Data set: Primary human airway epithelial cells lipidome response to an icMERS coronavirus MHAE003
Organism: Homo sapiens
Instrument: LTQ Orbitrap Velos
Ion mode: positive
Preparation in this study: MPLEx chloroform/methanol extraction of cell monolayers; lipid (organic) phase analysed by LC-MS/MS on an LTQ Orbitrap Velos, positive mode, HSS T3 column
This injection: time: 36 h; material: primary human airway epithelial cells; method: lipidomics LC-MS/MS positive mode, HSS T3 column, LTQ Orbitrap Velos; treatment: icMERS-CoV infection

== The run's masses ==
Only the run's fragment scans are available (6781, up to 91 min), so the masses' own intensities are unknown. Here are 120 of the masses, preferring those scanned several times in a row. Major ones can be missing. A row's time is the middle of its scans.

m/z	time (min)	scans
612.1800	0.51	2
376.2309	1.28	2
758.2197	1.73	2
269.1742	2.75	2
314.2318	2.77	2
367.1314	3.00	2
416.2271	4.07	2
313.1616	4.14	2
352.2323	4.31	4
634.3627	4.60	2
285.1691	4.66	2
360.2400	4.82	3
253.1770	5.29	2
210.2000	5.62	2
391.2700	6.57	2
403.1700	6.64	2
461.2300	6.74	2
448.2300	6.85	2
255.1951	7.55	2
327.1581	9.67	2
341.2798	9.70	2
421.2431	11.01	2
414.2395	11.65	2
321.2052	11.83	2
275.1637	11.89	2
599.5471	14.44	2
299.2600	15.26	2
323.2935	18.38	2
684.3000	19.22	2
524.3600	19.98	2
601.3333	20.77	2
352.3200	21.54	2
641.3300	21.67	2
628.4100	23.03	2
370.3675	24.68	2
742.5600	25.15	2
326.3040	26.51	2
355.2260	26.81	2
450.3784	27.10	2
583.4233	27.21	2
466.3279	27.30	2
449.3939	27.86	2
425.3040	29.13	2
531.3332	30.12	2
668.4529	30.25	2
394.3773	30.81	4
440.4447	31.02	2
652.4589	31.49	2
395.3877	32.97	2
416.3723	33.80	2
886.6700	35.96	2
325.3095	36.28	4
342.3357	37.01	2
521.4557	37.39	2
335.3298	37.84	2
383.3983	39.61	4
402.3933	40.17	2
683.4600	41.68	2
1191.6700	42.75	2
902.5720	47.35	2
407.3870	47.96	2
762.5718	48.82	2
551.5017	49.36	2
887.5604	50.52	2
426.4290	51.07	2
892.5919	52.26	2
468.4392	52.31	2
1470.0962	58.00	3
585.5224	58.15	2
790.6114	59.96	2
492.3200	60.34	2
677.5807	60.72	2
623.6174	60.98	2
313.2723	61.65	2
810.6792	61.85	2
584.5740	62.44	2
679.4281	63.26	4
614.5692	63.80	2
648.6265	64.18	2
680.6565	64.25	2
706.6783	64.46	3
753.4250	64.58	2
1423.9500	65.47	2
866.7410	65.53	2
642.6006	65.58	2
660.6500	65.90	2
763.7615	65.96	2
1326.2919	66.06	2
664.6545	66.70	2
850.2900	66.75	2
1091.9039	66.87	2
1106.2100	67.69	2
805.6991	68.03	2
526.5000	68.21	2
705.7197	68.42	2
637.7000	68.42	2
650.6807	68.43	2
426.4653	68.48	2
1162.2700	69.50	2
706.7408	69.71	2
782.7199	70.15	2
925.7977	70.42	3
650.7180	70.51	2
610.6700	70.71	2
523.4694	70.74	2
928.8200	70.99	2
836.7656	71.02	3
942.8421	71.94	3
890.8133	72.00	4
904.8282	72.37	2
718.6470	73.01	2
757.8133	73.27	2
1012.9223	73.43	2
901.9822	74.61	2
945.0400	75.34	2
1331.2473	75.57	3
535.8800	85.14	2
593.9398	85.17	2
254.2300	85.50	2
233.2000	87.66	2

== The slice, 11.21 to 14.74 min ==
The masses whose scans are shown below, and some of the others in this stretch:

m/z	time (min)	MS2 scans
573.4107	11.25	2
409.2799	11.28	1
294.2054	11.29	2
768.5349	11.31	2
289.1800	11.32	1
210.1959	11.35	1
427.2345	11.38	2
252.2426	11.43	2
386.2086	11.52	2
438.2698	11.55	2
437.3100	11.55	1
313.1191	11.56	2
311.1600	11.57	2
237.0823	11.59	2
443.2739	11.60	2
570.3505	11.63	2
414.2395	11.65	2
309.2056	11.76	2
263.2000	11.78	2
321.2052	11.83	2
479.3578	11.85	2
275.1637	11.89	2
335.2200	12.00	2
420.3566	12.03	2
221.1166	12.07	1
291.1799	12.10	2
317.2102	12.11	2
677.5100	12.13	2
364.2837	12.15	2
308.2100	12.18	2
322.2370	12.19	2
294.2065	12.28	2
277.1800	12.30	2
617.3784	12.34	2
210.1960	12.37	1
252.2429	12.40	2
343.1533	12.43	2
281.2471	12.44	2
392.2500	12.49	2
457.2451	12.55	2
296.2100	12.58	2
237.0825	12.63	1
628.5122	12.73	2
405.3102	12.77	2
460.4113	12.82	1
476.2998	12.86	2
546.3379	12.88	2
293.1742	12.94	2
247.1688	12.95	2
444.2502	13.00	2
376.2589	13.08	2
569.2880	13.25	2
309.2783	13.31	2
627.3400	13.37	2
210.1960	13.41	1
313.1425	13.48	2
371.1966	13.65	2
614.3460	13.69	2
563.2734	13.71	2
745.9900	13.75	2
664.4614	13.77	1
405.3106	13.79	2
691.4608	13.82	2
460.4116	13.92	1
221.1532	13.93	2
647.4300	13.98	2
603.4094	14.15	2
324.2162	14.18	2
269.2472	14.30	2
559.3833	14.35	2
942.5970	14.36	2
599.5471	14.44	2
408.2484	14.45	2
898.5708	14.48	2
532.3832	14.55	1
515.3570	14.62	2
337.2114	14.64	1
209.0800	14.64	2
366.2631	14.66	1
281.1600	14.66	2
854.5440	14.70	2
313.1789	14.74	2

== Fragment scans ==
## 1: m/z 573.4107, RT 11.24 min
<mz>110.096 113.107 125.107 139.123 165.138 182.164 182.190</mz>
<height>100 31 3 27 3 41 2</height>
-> Small ions: 139.123 C8H15N2+, 113.107 C6H13N2+, 110.096 C7H12N+.

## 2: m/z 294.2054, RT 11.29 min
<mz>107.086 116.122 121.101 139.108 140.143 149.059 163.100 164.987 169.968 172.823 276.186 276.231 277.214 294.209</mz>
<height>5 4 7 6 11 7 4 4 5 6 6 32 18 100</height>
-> Small ions: 140.143 C9H18N+, 121.101 C9H13+.

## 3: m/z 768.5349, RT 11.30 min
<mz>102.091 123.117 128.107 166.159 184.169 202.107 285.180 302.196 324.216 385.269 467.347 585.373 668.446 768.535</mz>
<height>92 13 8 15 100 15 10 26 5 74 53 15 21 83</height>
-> Small ions: 166.159 C11H20N+, 123.117 C9H15+.

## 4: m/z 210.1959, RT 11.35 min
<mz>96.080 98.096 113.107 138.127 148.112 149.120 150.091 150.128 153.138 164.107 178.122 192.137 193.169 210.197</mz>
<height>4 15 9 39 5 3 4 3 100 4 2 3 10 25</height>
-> Ion formula C12H24N3+; adduct and structure open.
Peaks:
  210.197 precursor
  193.169 C12H21N2+
  153.138 C9H17N2+
  138.127 C9H16N+
  113.107 C6H13N2+
  98.096 C6H12N+

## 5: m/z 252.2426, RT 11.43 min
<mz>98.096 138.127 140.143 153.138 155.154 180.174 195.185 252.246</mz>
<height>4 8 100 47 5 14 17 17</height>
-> Likely formula C15H29N3 ([M+H]+, ion C15H30N3+).
Peaks:
  195.185 C12H23N2+
  180.174 C12H22N+
  155.154 C9H19N2+
  153.138 C9H17N2+
  140.143 C9H18N+
  138.127 C9H16N+

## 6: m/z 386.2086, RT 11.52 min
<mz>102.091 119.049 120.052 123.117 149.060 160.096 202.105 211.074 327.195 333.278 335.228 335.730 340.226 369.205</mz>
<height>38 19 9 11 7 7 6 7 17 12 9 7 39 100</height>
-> Small ions: 123.117 C9H15+.

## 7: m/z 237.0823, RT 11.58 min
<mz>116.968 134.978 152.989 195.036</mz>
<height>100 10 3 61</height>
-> Reads as inorganic or metal-containing ion.

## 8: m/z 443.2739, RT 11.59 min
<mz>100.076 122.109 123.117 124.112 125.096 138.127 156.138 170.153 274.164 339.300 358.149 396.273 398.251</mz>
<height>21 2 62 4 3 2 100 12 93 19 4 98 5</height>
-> Small ions: 123.117 C9H15+. Formula candidates: C22H39N2O7+, score 0.26.

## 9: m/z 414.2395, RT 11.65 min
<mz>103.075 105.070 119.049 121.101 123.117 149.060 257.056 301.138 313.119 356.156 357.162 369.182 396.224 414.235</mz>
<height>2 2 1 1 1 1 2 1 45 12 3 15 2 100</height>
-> Neutral losses: C2H7N to 369.182. Small ions: 103.075 C5H11O2+.

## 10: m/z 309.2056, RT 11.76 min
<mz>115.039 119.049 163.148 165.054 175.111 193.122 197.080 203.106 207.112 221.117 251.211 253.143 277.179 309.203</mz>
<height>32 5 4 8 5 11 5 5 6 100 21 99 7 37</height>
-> Likely formula C18H28O4 ([M+H]+, ion C18H29O4+).
Peaks:
  309.203 precursor
  277.179 C17H25O3+
  253.143 C14H21O4+
  221.117 C13H17O3+
  197.080 C10H13O4+
  193.122 C12H17O2+
  175.111 C12H15O+
  165.054 C9H9O3+
  163.148 C12H19+
  119.049 C8H7O+
  115.039 C5H7O3+

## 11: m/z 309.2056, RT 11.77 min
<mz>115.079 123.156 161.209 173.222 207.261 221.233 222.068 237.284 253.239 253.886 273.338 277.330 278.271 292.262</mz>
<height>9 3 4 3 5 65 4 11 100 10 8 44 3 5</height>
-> Ion formula C18H29O4+; adduct and structure open. This scan alone may not settle the call. Much of the strong signal is not assigned to this ion.

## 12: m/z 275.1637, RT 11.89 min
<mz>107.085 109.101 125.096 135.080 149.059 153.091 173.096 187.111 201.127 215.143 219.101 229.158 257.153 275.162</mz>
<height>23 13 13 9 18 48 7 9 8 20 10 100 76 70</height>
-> Likely formula C17H22O3 ([M+H]+, ion C17H23O3+).
Peaks:
  275.162 precursor
  257.153 C17H21O2+
  229.158 C16H21O+
  219.101 C13H15O3+
  215.143 C15H19O+
  201.127 C14H17O+
  187.111 C13H15O+
  173.096 C12H13O+
  153.091 C9H13O2+
  149.059 C9H9O2+
  135.080 C9H11O+
  125.096 C8H13O+
  109.101 C8H13+
  107.085 C8H11+

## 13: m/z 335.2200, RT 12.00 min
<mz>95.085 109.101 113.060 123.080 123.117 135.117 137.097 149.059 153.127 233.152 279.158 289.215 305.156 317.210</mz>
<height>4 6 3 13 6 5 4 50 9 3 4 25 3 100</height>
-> Likely formula C20H30O4 ([M+H]+, ion C20H31O4+).
Peaks:
  317.210 C20H29O3+
  289.215 C19H29O2+
  279.158 C16H23O4+
  153.127 C10H17O+
  149.059 C9H9O2+
  135.117 C10H15+
  123.117 C9H15+
  123.080 C8H11O+
  109.101 C8H13+
  95.085 C7H11+

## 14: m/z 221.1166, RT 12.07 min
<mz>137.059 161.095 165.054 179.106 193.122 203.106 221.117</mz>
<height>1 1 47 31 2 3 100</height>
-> Ion formula C13H17O3+; adduct and structure open.
Peaks:
  221.117 precursor
  203.106 C13H15O2+
  193.122 C12H17O2+
  179.106 C11H15O2+
  165.054 C9H9O3+

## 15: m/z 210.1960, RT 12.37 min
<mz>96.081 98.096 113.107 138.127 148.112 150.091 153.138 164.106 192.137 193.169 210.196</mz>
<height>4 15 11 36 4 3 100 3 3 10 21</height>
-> Likely formula C12H23N3 ([M+H]+, ion C12H24N3+).
Peaks:
  210.196 precursor
  193.169 C12H21N2+
  153.138 C9H17N2+
  138.127 C9H16N+
  113.107 C6H13N2+
  98.096 C6H12N+

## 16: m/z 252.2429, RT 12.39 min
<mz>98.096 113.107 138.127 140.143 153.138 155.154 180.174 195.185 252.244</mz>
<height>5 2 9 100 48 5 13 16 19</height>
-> Likely formula C15H29N3 ([M+H]+, ion C15H30N3+).
Peaks:
  252.244 precursor
  195.185 C12H23N2+
  180.174 C12H22N+
  155.154 C9H19N2+
  153.138 C9H17N2+
  140.143 C9H18N+
  138.127 C9H16N+
  98.096 C6H12N+

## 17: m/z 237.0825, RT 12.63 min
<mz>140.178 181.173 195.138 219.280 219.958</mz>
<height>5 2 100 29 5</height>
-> Reads as inorganic or metal-containing ion. This scan alone may not settle the call.

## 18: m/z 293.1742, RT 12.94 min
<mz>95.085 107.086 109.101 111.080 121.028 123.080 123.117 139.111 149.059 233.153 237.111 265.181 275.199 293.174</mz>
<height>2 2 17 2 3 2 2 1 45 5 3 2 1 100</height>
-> Ion formula C17H25O4+; adduct and structure open.
Peaks:
  293.174 precursor
  265.181 C16H25O3+
  237.111 C13H17O4+
  233.153 C15H21O2+
  149.059 C9H9O2+
  123.117 C9H15+
  121.028 C7H5O2+
  109.101 C8H13+

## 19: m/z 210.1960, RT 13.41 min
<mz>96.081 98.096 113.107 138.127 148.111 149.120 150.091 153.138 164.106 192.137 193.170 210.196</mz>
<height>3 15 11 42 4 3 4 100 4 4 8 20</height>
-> Likely formula C12H23N3 ([M+H]+, ion C12H24N3+).
Peaks:
  210.196 precursor
  193.170 C12H21N2+
  153.138 C9H17N2+
  138.127 C9H16N+
  113.107 C6H13N2+
  98.096 C6H12N+

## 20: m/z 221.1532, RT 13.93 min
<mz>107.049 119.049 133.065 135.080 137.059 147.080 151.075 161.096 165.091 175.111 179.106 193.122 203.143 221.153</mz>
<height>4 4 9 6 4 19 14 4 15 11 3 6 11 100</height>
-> Ion formula C14H21O2+; adduct and structure open.
Peaks:
  221.153 precursor
  203.143 C14H19O+
  193.122 C12H17O2+
  179.106 C11H15O2+
  175.111 C12H15O+
  165.091 C10H13O2+
  161.096 C11H13O+
  151.075 C9H11O2+
  147.080 C10H11O+
  137.059 C8H9O2+
  135.080 C9H11O+
  133.065 C9H9O+
  119.049 C8H7O+
  107.049 C7H7O+

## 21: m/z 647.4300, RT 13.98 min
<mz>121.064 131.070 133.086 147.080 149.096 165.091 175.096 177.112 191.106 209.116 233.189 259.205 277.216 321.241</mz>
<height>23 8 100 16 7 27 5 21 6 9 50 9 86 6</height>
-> Ion formula C34H63O11+; adduct and structure open.
Peaks:
  321.241 C20H33O3+
  277.216 C18H29O2+
  259.205 C18H27O+
  233.189 C16H25O+
  209.116 C12H17O3+
  191.106 C12H15O2+
  177.112 C8H17O4+
  175.096 C8H15O4+
  165.091 C10H13O2+
  149.096 C10H13O+
  147.080 C10H11O+
  133.086 C6H13O3+
  131.070 C6H11O3+
  121.064 C8H9O+

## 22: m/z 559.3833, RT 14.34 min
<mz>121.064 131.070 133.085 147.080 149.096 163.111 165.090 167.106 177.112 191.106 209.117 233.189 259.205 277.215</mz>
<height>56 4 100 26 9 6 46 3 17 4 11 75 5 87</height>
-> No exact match. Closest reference: Nonoxynol-9, CCCCCCCCCc1ccc(OCCOCCOCCOCCOCCOCCOCCOCCOCCO)cc1 ([M+H]+ 617.4259), shifted by -58.0419 (-C3H6O). So [M+H]+ of C30H54O9. Treat the relationship as a lead only.
Peaks:
  277.215 C18H29O2+
  233.189 C16H25O+
  209.117 C12H17O3+
  177.112 C8H17O4+
  165.090 C10H13O2+
  147.080 C10H11O+
  133.085 C6H13O3+
  121.064 C8H9O+

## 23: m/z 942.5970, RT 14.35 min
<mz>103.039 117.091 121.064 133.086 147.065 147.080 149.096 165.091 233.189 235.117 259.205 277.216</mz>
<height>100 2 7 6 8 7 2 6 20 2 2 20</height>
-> Likely formula C46H84O18 ([M+NH4]+, ion C46H88NO18+).
Peaks:
  277.216 C18H29O2+
  233.189 C16H25O+
  165.091 C10H13O2+
  147.080 C10H11O+
  147.065 C6H11O4+
  133.086 C6H13O3+
  121.064 C8H9O+
  103.039 C4H7O3+
Structure candidates for C46H84O18 [M+NH4]+, most likely first:
  0.31 CCCCCCCCc1ccc(OCCOCCOCCOCCOCCOCCOCCOCCOCCOCCOCCOCCOCCOCCOCCOCC(=O)O)cc1
  0.12 CC(C)(C)CC(C)(C)c1ccc(OCCOCCOCCOCCOCCOCCOCCOCCOCCOCCOCCOCCOCCOCCOCCOCC(=O)O)cc1 (in silico)
  0.57 something else

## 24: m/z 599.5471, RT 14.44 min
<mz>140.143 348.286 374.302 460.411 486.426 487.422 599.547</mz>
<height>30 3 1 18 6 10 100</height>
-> Likely formula C35H66N8 ([M+H]+, ion C35H67N8+).
Peaks:
  599.547 precursor
  487.422 C27H51N8+
  486.426 C28H52N7+
  460.411 C26H50N7+
  348.286 C18H34N7+
  140.143 C9H18N+
Structure candidates for C35H66N8 [M+H]+, most likely first:
  0.25 CC(C)(C)CC(C)(C)Nc1nc2nc(n1)N(C1CC(C)(C)NC(C)(C)C1)CCCCCCN2C1CC(C)(C)NC(C)(C)C1
  0.06 Cc1nc(NC2CCCCC2)nc(N(CCCCCCN(C)C2CC(C)(C)NC(C)(C)C2)C2CC(C)(C)NC(C)(C)C2)n1
  0.69 something else

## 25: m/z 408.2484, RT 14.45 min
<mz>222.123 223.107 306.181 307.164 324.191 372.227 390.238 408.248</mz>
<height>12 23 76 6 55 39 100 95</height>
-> Best ion formula, uncertain: C21H34N3O5+.
Peaks:
  408.248 precursor
  390.238 C21H32N3O4+
  372.227 C21H30N3O3+
  324.191 C16H26N3O4+
  307.164 C16H23N2O4+
  306.181 C16H24N3O3+
  223.107 C11H15N2O3+
  222.123 C11H16N3O2+

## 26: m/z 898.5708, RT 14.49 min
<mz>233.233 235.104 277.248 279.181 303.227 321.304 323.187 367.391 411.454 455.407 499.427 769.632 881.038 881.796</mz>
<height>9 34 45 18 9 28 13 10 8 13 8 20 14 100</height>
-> Ion formula C44H84NO17+; adduct and structure open. This scan alone may not settle the call. Much of the strong signal is not assigned to this ion.

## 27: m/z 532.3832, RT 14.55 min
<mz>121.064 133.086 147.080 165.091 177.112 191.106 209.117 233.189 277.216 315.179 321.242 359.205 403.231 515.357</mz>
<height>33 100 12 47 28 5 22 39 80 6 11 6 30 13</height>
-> Likely CC(C)(C)CC(C)(C)c1ccc(OCCOCCOCCOCCOCCOCCOCCO)cc1 (C28H50O8, [M+NH4]+).
Peaks:
  515.357 C28H51O8+
  403.231 C20H35O8+ from *c1ccc(OCCOCCOCCOCCOCCOCCOCCO)cc1
  359.205 C18H31O7+
  315.179 C16H27O6+
  277.216 C18H29O2+ from *CCOCCOc1ccc(C(C)(C)CC(C)(C)C)cc1
  233.189 C16H25O+ from *CCOc1ccc(C(C)(C)CC(C)(C)C)cc1
  209.117 C12H17O3+
  191.106 C12H15O2+
  165.091 C10H13O2+
  147.080 C10H11O+
  121.064 C8H9O+
Structure candidates for C28H50O8 [M+NH4]+, most likely first:
  0.74 CC(C)(C)CC(C)(C)c1ccc(OCCOCCOCCOCCOCCOCCOCCO)cc1
  0.26 something else

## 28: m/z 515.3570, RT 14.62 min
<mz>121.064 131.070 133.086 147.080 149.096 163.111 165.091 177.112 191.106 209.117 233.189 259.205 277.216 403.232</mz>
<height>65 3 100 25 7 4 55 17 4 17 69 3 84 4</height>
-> Comes out with scan 27, and the two masses fit one molecule, C28H50O8, as [M+NH4]+ there and [M+H]+ here. [M+H]+ of C28H50O8; best candidate, uncertain: CC(C)(C)CC(C)(C)c1ccc(OCCOCCOCCOCCOCCOCCOCCO)cc1.
Peaks:
  277.216 C18H29O2+
  233.189 C16H25O+
  209.117 C12H17O3+
  191.106 C12H15O2+
  165.091 C10H13O2+
  163.111 C11H15O+
  149.096 C10H13O+
  147.080 C10H11O+
  121.064 C8H9O+
Structure candidates for C28H50O8 [M+H]+, most likely first:
  0.67 CC(C)(C)CC(C)(C)c1ccc(OCCOCCOCCOCCOCCOCCOCCO)cc1
  0.03 CCCCCCCCc1ccc(OCCOCCOCCOCCOCCOCCOCCO)cc1
  0.30 something else

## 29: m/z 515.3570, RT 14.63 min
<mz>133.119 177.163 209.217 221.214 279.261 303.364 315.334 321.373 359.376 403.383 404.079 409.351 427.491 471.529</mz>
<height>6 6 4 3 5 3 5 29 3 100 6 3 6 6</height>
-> Appears at about the same time as scan 27, and the two masses fit one molecule, C28H50O8, as [M+NH4]+ there and [M+H]+ here. That would make the ion C28H51O8+.

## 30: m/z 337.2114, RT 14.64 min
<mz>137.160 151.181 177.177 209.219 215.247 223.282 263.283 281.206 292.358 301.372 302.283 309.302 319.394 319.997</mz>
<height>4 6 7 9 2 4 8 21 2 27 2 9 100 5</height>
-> Best ion formula, uncertain: C18H29N2O4+. Much of the strong signal is not assigned to this ion.

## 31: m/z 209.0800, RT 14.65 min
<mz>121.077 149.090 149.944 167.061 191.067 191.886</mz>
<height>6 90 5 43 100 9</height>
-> Likely formula C11H12O4 ([M+H]+, ion C11H13O4+). Much of the strong signal is not assigned to this ion.

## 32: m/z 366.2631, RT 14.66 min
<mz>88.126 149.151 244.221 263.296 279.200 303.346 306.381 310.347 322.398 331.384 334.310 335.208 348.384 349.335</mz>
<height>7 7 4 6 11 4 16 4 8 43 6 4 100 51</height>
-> Best ion formula, uncertain: C21H36NO4+. This scan alone may not settle the call. Much of the strong signal is not assigned to this ion.

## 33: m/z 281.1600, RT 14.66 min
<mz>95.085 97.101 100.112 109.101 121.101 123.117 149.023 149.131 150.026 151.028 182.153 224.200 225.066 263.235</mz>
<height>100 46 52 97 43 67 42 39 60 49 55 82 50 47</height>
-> Small ions: 100.112 C6H14N+, 97.101 C7H13+.

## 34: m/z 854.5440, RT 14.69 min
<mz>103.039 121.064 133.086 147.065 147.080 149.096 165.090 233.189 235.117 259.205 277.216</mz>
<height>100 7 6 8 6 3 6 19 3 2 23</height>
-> Tentatively CCCCCCCCc1ccc(OCCOCCOCCOCCOCCOCCOCCOCCOCCOCCOCCOCCOCCOCC(=O)O)cc1 or a related isomer (C42H76O16, [M+NH4]+).
Peaks:
  277.216 C18H29O2+
  233.189 C16H25O+
  165.090 C10H13O2+
  147.080 C10H11O+
  147.065 C6H11O4+
  133.086 C6H13O3+
  121.064 C8H9O+
  103.039 C4H7O3+

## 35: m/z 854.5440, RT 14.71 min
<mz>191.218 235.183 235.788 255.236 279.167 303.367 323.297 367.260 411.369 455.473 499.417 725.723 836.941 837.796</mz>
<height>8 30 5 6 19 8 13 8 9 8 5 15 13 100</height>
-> Ion formula C42H80NO16+; adduct and structure open. This scan alone may not settle the call. Much of the strong signal is not assigned to this ion.

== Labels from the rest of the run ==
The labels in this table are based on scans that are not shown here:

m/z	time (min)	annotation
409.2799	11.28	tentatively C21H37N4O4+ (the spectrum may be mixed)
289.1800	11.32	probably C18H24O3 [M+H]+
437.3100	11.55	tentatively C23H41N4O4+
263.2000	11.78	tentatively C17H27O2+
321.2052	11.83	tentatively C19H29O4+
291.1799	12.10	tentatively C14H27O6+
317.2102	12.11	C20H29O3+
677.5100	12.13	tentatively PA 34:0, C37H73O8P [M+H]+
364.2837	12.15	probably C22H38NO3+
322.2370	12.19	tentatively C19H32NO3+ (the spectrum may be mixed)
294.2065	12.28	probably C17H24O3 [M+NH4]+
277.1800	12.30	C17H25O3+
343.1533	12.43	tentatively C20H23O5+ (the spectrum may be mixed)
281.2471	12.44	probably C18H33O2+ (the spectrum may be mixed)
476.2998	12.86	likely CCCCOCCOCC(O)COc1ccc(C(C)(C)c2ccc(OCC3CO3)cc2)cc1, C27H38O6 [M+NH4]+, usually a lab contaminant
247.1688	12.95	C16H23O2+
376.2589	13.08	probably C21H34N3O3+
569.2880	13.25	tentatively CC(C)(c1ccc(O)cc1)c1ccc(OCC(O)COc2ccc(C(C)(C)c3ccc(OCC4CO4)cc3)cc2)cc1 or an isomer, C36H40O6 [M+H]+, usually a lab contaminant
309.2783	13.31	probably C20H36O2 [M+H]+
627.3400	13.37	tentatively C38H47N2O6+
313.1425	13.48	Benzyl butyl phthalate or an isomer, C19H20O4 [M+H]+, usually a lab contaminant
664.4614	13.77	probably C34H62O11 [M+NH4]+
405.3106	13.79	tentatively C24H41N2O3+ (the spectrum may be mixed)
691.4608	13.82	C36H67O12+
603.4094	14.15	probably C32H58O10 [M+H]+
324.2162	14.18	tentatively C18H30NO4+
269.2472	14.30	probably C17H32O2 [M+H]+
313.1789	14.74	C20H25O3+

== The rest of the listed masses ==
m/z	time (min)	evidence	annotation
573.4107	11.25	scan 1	not assigned
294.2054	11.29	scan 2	not assigned
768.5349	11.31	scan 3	not assigned
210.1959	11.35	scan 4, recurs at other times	C12H24N3+ (perhaps background, or a peak's tail)
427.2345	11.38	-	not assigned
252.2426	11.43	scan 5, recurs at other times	probably C15H29N3 [M+H]+ (perhaps background, or a peak's tail)
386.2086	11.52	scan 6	not assigned
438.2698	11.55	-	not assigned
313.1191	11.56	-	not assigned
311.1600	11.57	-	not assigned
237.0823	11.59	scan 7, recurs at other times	probably an inorganic or metal-containing ion (perhaps background, or a peak's tail)
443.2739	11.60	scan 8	not assigned
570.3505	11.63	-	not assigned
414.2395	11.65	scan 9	not assigned
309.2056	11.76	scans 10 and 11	probably C18H28O4 [M+H]+
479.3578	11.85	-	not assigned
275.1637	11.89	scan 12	probably C17H22O3 [M+H]+
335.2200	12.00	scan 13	probably C20H30O4 [M+H]+
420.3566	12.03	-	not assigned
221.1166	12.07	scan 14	C13H17O3+
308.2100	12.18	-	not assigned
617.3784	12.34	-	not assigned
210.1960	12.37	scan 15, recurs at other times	probably C12H23N3 [M+H]+ (perhaps background, or a peak's tail)
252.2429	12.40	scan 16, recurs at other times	probably C15H29N3 [M+H]+ (perhaps background, or a peak's tail)
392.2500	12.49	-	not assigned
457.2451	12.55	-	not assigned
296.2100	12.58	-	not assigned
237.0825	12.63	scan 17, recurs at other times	probably an inorganic or metal-containing ion (perhaps background, or a peak's tail)
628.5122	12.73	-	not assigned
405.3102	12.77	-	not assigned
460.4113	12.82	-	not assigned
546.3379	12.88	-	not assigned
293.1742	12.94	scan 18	C17H25O4+
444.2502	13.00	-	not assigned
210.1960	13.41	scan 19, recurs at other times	probably C12H23N3 [M+H]+ (perhaps background, or a peak's tail)
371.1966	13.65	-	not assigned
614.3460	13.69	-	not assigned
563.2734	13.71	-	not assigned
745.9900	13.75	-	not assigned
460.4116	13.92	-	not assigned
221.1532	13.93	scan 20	C14H21O2+
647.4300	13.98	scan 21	C34H63O11+
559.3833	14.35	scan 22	probably C30H54O9 [M+H]+
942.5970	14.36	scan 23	probably C46H84O18 [M+NH4]+, in a PEG-type series, so probably a contaminant
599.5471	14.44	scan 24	probably C35H66N8 [M+H]+
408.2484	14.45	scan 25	tentatively C21H34N3O5+
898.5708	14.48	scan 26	probably C44H84NO17+ (the spectrum may be mixed), in a PEG-type series, so probably a contaminant
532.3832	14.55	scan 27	likely CC(C)(C)CC(C)(C)c1ccc(OCCOCCOCCOCCOCCOCCOCCO)cc1, C28H50O8 [M+NH4]+, usually a lab contaminant
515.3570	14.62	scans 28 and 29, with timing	probably [M+H]+ of the molecule that gives 532.3832 (C28H50O8), usually a lab contaminant
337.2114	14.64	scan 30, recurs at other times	tentatively C18H29N2O4+ (the spectrum may be mixed) (perhaps background, or a peak's tail)
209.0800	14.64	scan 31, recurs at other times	probably C11H12O4 [M+H]+ (the spectrum may be mixed) (perhaps background, or a peak's tail)
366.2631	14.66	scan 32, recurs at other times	tentatively C21H36NO4+ (the spectrum may be mixed) (perhaps background, or a peak's tail)
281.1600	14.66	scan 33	not assigned
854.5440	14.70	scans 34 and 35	tentatively CCCCCCCCc1ccc(OCCOCCOCCOCCOCCOCCOCCOCCOCCOCCOCCOCCOCCOCC(=O)O)cc1 or an isomer, C42H76O16 [M+NH4]+, usually a lab contaminant

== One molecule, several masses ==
- At 14.55 min, 2 masses probably come from one molecule, likely CC(C)(C)CC(C)(C)c1ccc(OCCOCCOCCOCCOCCOCCOCCO)cc1 (C28H50O8), usually a lab contaminant: 532.3832 [M+NH4]+ and 515.3570 [M+H]+.